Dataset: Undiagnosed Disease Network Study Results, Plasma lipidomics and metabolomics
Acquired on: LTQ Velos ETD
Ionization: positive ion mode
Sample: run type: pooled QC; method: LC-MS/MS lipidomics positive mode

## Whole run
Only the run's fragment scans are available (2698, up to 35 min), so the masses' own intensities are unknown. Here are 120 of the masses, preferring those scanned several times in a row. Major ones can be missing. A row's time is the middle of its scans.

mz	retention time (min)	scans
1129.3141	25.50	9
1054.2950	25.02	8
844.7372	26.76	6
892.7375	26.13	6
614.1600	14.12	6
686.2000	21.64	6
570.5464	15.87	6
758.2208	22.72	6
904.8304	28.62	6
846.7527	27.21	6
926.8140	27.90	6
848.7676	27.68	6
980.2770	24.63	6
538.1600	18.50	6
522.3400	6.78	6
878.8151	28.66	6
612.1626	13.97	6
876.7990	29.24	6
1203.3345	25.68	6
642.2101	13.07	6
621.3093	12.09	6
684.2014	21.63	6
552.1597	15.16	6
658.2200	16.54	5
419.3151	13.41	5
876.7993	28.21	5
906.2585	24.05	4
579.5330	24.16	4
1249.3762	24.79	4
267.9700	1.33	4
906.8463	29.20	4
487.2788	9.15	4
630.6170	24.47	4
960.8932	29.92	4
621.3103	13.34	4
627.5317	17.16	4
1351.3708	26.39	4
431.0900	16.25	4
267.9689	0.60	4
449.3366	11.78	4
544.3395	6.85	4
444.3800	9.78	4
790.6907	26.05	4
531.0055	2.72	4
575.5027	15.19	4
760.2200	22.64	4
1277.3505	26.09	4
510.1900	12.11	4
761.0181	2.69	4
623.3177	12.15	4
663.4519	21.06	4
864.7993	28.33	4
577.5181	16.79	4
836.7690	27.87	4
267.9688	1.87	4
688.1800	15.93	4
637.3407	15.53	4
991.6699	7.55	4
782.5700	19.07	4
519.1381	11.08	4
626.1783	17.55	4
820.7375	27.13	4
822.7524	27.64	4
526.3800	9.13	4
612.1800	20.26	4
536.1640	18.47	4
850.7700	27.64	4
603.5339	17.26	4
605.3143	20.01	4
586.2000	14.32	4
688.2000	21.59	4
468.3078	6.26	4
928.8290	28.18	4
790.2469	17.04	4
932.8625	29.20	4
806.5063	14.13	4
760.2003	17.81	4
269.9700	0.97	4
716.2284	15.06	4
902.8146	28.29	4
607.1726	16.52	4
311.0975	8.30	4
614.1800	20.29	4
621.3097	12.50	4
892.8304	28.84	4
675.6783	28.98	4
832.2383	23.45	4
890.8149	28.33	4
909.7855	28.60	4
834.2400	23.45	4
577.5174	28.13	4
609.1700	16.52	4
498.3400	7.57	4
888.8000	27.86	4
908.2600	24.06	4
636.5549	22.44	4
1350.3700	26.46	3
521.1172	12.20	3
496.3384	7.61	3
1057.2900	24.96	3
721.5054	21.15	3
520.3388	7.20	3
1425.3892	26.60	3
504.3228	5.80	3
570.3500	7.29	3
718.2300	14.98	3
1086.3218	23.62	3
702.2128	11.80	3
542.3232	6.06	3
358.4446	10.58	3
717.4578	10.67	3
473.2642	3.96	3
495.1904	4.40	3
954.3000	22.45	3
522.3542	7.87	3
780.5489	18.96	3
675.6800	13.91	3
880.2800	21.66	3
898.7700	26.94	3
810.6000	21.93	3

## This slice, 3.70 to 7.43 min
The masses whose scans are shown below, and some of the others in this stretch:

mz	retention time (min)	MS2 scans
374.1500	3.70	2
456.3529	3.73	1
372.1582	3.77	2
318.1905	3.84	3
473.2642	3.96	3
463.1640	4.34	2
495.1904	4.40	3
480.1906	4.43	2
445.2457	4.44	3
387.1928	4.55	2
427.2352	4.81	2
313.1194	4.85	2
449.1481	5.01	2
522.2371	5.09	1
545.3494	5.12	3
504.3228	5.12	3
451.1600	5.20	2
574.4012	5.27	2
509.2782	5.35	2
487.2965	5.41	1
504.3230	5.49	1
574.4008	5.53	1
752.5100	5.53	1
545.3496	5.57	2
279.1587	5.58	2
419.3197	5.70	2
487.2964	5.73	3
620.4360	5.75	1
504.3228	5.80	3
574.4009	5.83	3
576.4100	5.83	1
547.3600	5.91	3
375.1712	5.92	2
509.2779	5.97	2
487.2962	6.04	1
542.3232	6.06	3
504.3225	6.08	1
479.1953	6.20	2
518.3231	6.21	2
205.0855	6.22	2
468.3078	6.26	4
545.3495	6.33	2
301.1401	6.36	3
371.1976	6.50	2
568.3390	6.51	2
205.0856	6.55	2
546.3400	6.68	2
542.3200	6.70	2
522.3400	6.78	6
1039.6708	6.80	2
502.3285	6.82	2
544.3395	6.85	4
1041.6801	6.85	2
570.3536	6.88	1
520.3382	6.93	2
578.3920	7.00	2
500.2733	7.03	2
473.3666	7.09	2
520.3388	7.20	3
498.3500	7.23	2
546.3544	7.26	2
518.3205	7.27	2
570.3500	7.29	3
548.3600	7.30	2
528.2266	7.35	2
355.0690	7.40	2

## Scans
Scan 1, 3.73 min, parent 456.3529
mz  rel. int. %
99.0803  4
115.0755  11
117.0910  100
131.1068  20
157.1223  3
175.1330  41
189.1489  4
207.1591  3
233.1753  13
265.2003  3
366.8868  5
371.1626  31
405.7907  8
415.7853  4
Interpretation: Likely formula C22H46O8 ([M+NH4]+, ion C22H50NO8+). Confidence 0.95. Likely class: Organooxygen compounds.
Ranked candidates for C22H46O8 [M+NH4]+:
- COC(C)COC(C)COC(C)COC(C)COC(C)COC(C)COC(C)CO: 9%
- COCC(C)OCC(C)OCC(C)OCC(C)OCC(C)OCC(C)OCC(C)O: 7%
- other: 84%
Peaks:
- 99.0803 = C6H11O+
- 115.0755 = C6H11O2+
- 117.0910 = C6H13O2+
- 131.1068 = C7H15O2+
- 175.1330 = C9H19O3+
- 189.1489 = C10H21O3+
- 233.1753 = C12H25O4+

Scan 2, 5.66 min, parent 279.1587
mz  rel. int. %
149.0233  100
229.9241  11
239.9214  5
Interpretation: Likely formula C16H22O4 ([M+H]+, ion C16H23O4+). Confidence 0.92. Likely class: Benzene and substituted derivatives.
Peaks:
- 149.0233 = C8H5O3+

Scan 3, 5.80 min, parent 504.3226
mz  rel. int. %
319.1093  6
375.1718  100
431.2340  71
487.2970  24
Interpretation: Tentative composition C29H47NO4P+. Confidence 0.59.
Ranked candidates for C29H43O4P [M+NH4]+:
- CC(C)(C)c1cc2c(c(C(C)(C)C)c1)OP(=O)(O)Oc1c(cc(C(C)(C)C)cc1C(C)(C)C)C2: 47%
- other: 53%
Peaks:
- 319.1093 = C17H20O4P+
- 375.1718 = C21H28O4P+
- 431.2340 = C25H36O4P+ (loss of C4H11N)
- 487.2970 = C29H44O4P+ (loss of NH3)

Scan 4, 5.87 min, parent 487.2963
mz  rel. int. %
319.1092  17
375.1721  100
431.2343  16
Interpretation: [M+H]+ of C29H43O4P; best candidate, uncertain: CC(C)(C)c1cc2c(c(C(C)(C)C)c1)OP(=O)(O)Oc1c(cc(C(C)(C)C)cc1C(C)(C)C)C2. Confidence 0.53. Likely class: Organic phosphoric acids and derivatives.
Ranked candidates for C29H43O4P [M+H]+:
- CC(C)(C)c1cc2c(c(C(C)(C)C)c1)OP(=O)(O)Oc1c(cc(C(C)(C)C)cc1C(C)(C)C)C2: 53%
- CC(C)(C)c1ccc2c(C(C)(C)C)c1Cc1c(C(C)(C)C)ccc(c1C(C)(C)C)OP(=O)(O)O2: 4%
- COP1(=O)Oc2c(cc(C(C)(C)C)cc2C(C)(C)C)-c2cc(C(C)(C)C)cc(C(C)(C)C)c2O1: 4%
- CC(C)(C)c1cc2c(c(C(C)(C)C)c1)Cc1c(cc(C(C)(C)C)cc1C(C)(C)C)OP(=O)(O)O2: 4%
- other: 35%
Peaks:
- 319.1092 = C17H20O4P+
- 375.1721 = C21H28O4P+
- 431.2343 = C25H36O4P+ (loss of C4H8)

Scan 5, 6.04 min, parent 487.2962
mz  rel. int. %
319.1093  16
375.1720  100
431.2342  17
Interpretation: [M+H]+ of C29H43O4P; best candidate, uncertain: CC(C)(C)c1cc2c(c(C(C)(C)C)c1)OP(=O)(O)Oc1c(cc(C(C)(C)C)cc1C(C)(C)C)C2. Confidence 0.53. Likely class: Organic phosphoric acids and derivatives.
Ranked candidates for C29H43O4P [M+H]+:
- CC(C)(C)c1cc2c(c(C(C)(C)C)c1)OP(=O)(O)Oc1c(cc(C(C)(C)C)cc1C(C)(C)C)C2: 53%
- CC(C)(C)c1ccc2c(C(C)(C)C)c1Cc1c(C(C)(C)C)ccc(c1C(C)(C)C)OP(=O)(O)O2: 4%
- COP1(=O)Oc2c(cc(C(C)(C)C)cc2C(C)(C)C)-c2cc(C(C)(C)C)cc(C(C)(C)C)c2O1: 4%
- CC(C)(C)c1cc2c(c(C(C)(C)C)c1)Cc1c(cc(C(C)(C)C)cc1C(C)(C)C)OP(=O)(O)O2: 4%
- other: 35%
Peaks:
- 319.1093 = C17H20O4P+
- 375.1720 = C21H28O4P+
- 431.2342 = C25H36O4P+ (loss of C4H8)

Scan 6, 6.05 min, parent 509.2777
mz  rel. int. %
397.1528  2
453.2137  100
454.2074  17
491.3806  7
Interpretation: Appears at about the same time as scan 5, and together they fit one molecule, C29H43O4P, as [M+H]+ there and [M+Na]+ here. That would make the ion C29H43NaO4P+.

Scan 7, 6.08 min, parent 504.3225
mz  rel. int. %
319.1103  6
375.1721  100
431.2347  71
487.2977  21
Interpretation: Appears at about the same time as scan 5, and the two masses fit one molecule, C29H43O4P, as [M+H]+ there and [M+NH4]+ here. That would make the ion C29H47NO4P+.
Ranked candidates for C29H43O4P [M+NH4]+:
- CC(C)(C)c1cc2c(c(C(C)(C)C)c1)OP(=O)(O)Oc1c(cc(C(C)(C)C)cc1C(C)(C)C)C2: 47%
- other: 53%
Peaks:
- 319.1103 = C17H20O4P+
- 375.1721 = C21H28O4P+
- 431.2347 = C25H36O4P+ (loss of C4H11N)
- 487.2977 = C29H44O4P+ (loss of NH3)

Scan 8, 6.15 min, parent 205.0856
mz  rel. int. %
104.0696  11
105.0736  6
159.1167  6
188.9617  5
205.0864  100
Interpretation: Ion formula C12H13O3+; adduct and structure open. This scan alone may not settle the call.

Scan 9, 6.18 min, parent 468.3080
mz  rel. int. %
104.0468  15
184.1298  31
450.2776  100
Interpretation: Ion formula C22H47NO7P+; adduct and structure open. This scan alone may not settle the call.

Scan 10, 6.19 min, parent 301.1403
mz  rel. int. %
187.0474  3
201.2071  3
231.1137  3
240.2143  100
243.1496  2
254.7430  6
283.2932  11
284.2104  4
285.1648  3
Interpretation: Ion formula C16H22NaO4+; adduct and structure open. Another ion of the same compound would help confirm this. Some main peaks are unassigned, so the spectrum may be mixed.

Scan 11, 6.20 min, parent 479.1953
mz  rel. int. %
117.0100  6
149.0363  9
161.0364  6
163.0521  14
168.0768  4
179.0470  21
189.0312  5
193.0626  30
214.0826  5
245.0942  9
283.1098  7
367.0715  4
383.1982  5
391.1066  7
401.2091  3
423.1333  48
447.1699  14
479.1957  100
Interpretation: Tentative composition C21H37O8P2+. Confidence 0.58.
Peaks:
- 149.0363 = C5H10O3P+
- 161.0364 = C6H10O3P+
- 163.0521 = C6H12O3P+
- 179.0470 = C6H12O4P+
- 189.0312 = C7H10O4P+
- 193.0626 = C7H14O4P+
- 245.0942 = C11H18O4P+
- 283.1098 = C14H20O4P+
- 367.0715 = C13H21O8P2+
- 383.1982 = C20H32O5P+ (loss of CH5O3P)
- 391.1066 = C16H25O7P2+ (loss of C5H12O)
- 423.1333 = C17H29O8P2+ (loss of C4H8)
- 447.1699 = C20H33O7P2+ (loss of CH4O)
- 479.1957 = precursor

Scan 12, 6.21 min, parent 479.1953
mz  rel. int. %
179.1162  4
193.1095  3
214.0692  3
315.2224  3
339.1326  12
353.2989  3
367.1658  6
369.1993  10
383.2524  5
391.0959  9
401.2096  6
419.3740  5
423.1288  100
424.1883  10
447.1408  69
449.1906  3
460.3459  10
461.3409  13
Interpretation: Tentative composition C21H37O8P2+. This scan alone may not settle the call. Some main peaks are unassigned, so the spectrum may be mixed.

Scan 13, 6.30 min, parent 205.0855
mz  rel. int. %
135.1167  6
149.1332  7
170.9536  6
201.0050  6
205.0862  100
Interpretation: Tentative composition C12H13O3+. This scan alone may not settle the call.

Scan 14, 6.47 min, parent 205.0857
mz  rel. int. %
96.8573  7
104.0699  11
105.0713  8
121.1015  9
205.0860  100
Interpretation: Tentative composition C12H13O3+. This scan alone may not settle the call.

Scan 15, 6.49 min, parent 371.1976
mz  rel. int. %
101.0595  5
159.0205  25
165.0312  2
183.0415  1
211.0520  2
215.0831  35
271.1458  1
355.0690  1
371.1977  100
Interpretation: Reads as metal adduct ion. Confidence 0.51.

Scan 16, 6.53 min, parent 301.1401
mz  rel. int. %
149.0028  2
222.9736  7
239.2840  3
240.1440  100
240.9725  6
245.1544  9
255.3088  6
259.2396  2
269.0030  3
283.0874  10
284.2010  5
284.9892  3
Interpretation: Ion formula C16H22NaO4+; adduct and structure open. Another ion of the same compound would help confirm this. Some main peaks are unassigned, so the spectrum may be mixed.

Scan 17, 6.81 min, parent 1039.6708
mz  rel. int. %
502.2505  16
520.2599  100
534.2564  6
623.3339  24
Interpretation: Tentative composition C52H101N2O14P2+. This scan alone may not settle the call. Some main peaks are unassigned, so the spectrum may be mixed.

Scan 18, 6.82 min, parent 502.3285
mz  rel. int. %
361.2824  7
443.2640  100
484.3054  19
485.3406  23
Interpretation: Tentative composition C26H49NO6P+. This scan alone may not settle the call. Some main peaks are unassigned, so the spectrum may be mixed.

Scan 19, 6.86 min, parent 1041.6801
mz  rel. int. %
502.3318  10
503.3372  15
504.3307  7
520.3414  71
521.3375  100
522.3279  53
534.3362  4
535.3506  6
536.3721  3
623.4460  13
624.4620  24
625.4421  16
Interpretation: Tentative composition C52H101N2O14P2+. What was isolated is the M+2 isotope of that ion.

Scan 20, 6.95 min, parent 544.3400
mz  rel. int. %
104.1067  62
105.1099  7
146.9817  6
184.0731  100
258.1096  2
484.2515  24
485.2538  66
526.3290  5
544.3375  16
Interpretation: Likely the lipid LPC 20:4 (C28H50NO7P, [M+H]+). Confidence 0.75.
Peaks:
- 104.1067 = C5H14NO+
- 184.0731 = C5H15NO4P+
- 526.3290 = C28H49NO6P+ (loss of H2O)
- 544.3375 = precursor

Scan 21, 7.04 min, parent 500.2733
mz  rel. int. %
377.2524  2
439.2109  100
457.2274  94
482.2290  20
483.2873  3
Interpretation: Ion formula C23H44NNaO7P+; adduct and structure open. This scan alone may not settle the call. Some main peaks are unassigned, so the spectrum may be mixed.

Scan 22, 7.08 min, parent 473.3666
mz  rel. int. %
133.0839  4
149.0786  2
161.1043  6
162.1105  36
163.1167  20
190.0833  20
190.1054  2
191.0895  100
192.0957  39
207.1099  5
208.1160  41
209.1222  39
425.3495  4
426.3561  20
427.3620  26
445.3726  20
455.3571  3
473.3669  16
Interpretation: Precursor loses CO to 445.3726, CH2O2 to 427.3620. Formula: undetermined. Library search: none.

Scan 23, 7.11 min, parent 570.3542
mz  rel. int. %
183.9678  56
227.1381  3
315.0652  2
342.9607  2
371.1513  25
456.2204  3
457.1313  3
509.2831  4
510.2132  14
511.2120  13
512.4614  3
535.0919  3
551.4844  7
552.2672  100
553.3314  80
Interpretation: Tentative composition C30H53NO7P+. This scan alone may not settle the call. Some main peaks are unassigned, so the spectrum may be mixed.

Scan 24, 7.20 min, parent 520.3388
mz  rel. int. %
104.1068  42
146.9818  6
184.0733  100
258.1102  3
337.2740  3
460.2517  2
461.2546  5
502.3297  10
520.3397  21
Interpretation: Likely formula C26H50NO7P ([M+H]+, ion C26H51NO7P+). Confidence 0.96. Likely class: Glycerophospholipids.
Peaks:
- 104.1068 = C5H14NO+
- 184.0733 = C5H15NO4P+
- 502.3297 = C26H49NO6P+ (loss of H2O)
- 520.3397 = precursor

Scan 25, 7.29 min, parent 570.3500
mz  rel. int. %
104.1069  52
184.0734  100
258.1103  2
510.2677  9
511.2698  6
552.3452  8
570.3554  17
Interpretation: Fragments with one fitting formula: 104.1069 C5H14NO+. Often a marker: 104.1069 (choline); isomers are possible. Formula candidates: C30H49N3NaO6+ 0.18. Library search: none.

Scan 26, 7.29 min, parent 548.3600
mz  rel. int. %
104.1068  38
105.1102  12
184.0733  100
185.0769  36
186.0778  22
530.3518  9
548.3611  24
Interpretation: Tentatively the lipid LPC 20:3 (C28H52NO7P, [M+H]+). What was isolated is the M+2 isotope of that ion. Confidence 0.65.

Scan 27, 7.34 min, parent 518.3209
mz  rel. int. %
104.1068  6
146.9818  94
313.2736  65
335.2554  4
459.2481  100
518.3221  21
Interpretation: Tentatively the lipid LPC 16:0 (C24H50NO7P, [M+Na]+). Confidence 0.64.
Peaks:
- 104.1068 = C5H14NO+
- 146.9818 = C2H5NaO4P+
- 313.2736 = C19H37O3+
- 459.2481 = C21H41NaO7P+ (loss of C3H9N)
- 518.3221 = precursor

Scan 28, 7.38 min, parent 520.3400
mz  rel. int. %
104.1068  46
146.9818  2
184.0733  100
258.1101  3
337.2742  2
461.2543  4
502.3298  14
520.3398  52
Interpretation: Likely formula C26H50NO7P ([M+H]+, ion C26H51NO7P+). Confidence 0.96. Likely class: Glycerophospholipids.
Peaks:
- 104.1068 = C5H14NO+
- 184.0733 = C5H15NO4P+
- 502.3298 = C26H49NO6P+ (loss of H2O)
- 520.3398 = precursor

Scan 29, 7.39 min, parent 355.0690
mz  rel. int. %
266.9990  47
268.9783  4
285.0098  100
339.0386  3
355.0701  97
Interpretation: Reads as siloxane background ion. Confidence 0.95.

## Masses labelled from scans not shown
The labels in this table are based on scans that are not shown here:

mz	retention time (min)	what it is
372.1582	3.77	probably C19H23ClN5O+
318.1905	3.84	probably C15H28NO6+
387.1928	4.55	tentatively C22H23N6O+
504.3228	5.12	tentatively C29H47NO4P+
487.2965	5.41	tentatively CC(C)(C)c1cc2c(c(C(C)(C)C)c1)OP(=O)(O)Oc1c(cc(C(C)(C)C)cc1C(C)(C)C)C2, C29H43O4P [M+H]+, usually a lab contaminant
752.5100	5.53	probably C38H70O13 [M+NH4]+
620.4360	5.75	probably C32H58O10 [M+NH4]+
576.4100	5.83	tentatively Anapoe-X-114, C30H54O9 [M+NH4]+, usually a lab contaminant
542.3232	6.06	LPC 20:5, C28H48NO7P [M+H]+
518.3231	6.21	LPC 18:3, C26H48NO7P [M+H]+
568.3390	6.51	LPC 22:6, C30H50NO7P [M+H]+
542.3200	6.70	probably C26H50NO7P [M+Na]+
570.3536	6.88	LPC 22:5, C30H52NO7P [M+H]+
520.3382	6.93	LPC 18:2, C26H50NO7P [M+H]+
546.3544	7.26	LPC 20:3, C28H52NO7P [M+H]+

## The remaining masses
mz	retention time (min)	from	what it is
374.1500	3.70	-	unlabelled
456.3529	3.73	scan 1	probably C22H46O8 [M+NH4]+
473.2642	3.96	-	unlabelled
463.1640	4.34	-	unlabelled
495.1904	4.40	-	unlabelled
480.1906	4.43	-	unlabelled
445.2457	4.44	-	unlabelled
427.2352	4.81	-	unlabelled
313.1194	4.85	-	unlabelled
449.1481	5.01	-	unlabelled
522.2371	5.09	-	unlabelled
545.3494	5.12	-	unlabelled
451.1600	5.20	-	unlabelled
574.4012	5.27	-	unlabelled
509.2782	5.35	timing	probably [M+Na]+ of the molecule that gives 487.2965 (C29H43O4P), usually a lab contaminant
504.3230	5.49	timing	probably [M+NH4]+ of the molecule that gives 487.2965 (C29H43O4P), usually a lab contaminant
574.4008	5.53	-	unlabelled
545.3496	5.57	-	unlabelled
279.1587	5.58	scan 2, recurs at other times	probably C16H22O4 [M+H]+ (perhaps background, or a peak's tail)
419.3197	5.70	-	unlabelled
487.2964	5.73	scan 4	tentatively CC(C)(C)c1cc2c(c(C(C)(C)C)c1)OP(=O)(O)Oc1c(cc(C(C)(C)C)cc1C(C)(C)C)C2, C29H43O4P [M+H]+, usually a lab contaminant
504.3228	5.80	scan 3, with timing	probably [M+NH4]+ of the molecule that gives 487.2964 (C29H43O4P), usually a lab contaminant
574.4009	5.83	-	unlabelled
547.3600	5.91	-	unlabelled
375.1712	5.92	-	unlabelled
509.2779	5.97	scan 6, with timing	probably [M+Na]+ of the molecule that gives 487.2962 (C29H43O4P), usually a lab contaminant
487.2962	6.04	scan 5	tentatively CC(C)(C)c1cc2c(c(C(C)(C)C)c1)OP(=O)(O)Oc1c(cc(C(C)(C)C)cc1C(C)(C)C)C2, C29H43O4P [M+H]+, usually a lab contaminant
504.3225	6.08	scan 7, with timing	probably [M+NH4]+ of the molecule that gives 487.2962 (C29H43O4P), usually a lab contaminant
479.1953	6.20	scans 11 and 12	tentatively C21H37O8P2+
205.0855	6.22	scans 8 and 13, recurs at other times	probably C12H13O3+ (perhaps background, or a peak's tail)
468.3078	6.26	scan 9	probably C22H47NO7P+
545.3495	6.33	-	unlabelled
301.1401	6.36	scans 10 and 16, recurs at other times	probably C16H22NaO4+ (the spectrum may be mixed) (perhaps background, or a peak's tail)
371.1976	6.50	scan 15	probably a metal adduct ion
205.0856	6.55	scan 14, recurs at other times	tentatively C12H13O3+ (perhaps background, or a peak's tail)
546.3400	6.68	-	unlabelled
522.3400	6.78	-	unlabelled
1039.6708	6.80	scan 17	tentatively C52H101N2O14P2+ (the spectrum may be mixed)
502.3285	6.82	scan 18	tentatively C26H49NO6P+ (the spectrum may be mixed)
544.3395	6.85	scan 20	likely LPC 20:4, C28H50NO7P [M+H]+
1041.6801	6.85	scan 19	perhaps an isotope peak of C52H101N2O14P2+
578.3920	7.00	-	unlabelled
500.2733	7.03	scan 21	probably C23H44NNaO7P+ (the spectrum may be mixed)
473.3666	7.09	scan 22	unlabelled
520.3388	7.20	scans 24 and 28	probably C26H50NO7P [M+H]+
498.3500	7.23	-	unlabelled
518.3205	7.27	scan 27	tentatively LPC 16:0, C24H50NO7P [M+Na]+
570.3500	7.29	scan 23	tentatively C30H53NO7P+ (the spectrum may be mixed)
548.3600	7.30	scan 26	perhaps an isotope peak of C28H53NO7P+
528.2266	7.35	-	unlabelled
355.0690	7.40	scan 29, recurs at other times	probably a siloxane background ion (perhaps background, or a peak's tail)

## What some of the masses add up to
- At 5.41 min, 3 masses probably come from one molecule, tentatively CC(C)(C)c1cc2c(c(C(C)(C)C)c1)OP(=O)(O)Oc1c(cc(C(C)(C)C)cc1C(C)(C)C)C2 (C29H43O4P), usually a lab contaminant: 487.2965 [M+H]+, 509.2782 [M+Na]+ and 504.3230 [M+NH4]+.
- At 5.73 min, 2 masses probably come from one molecule, tentatively CC(C)(C)c1cc2c(c(C(C)(C)C)c1)OP(=O)(O)Oc1c(cc(C(C)(C)C)cc1C(C)(C)C)C2 (C29H43O4P), usually a lab contaminant: 487.2964 [M+H]+ and 504.3228 [M+NH4]+.
- At 6.04 min, 3 masses probably come from one molecule, tentatively CC(C)(C)c1cc2c(c(C(C)(C)C)c1)OP(=O)(O)Oc1c(cc(C(C)(C)C)cc1C(C)(C)C)C2 (C29H43O4P), usually a lab contaminant: 487.2962 [M+H]+, 509.2779 [M+Na]+ and 504.3225 [M+NH4]+.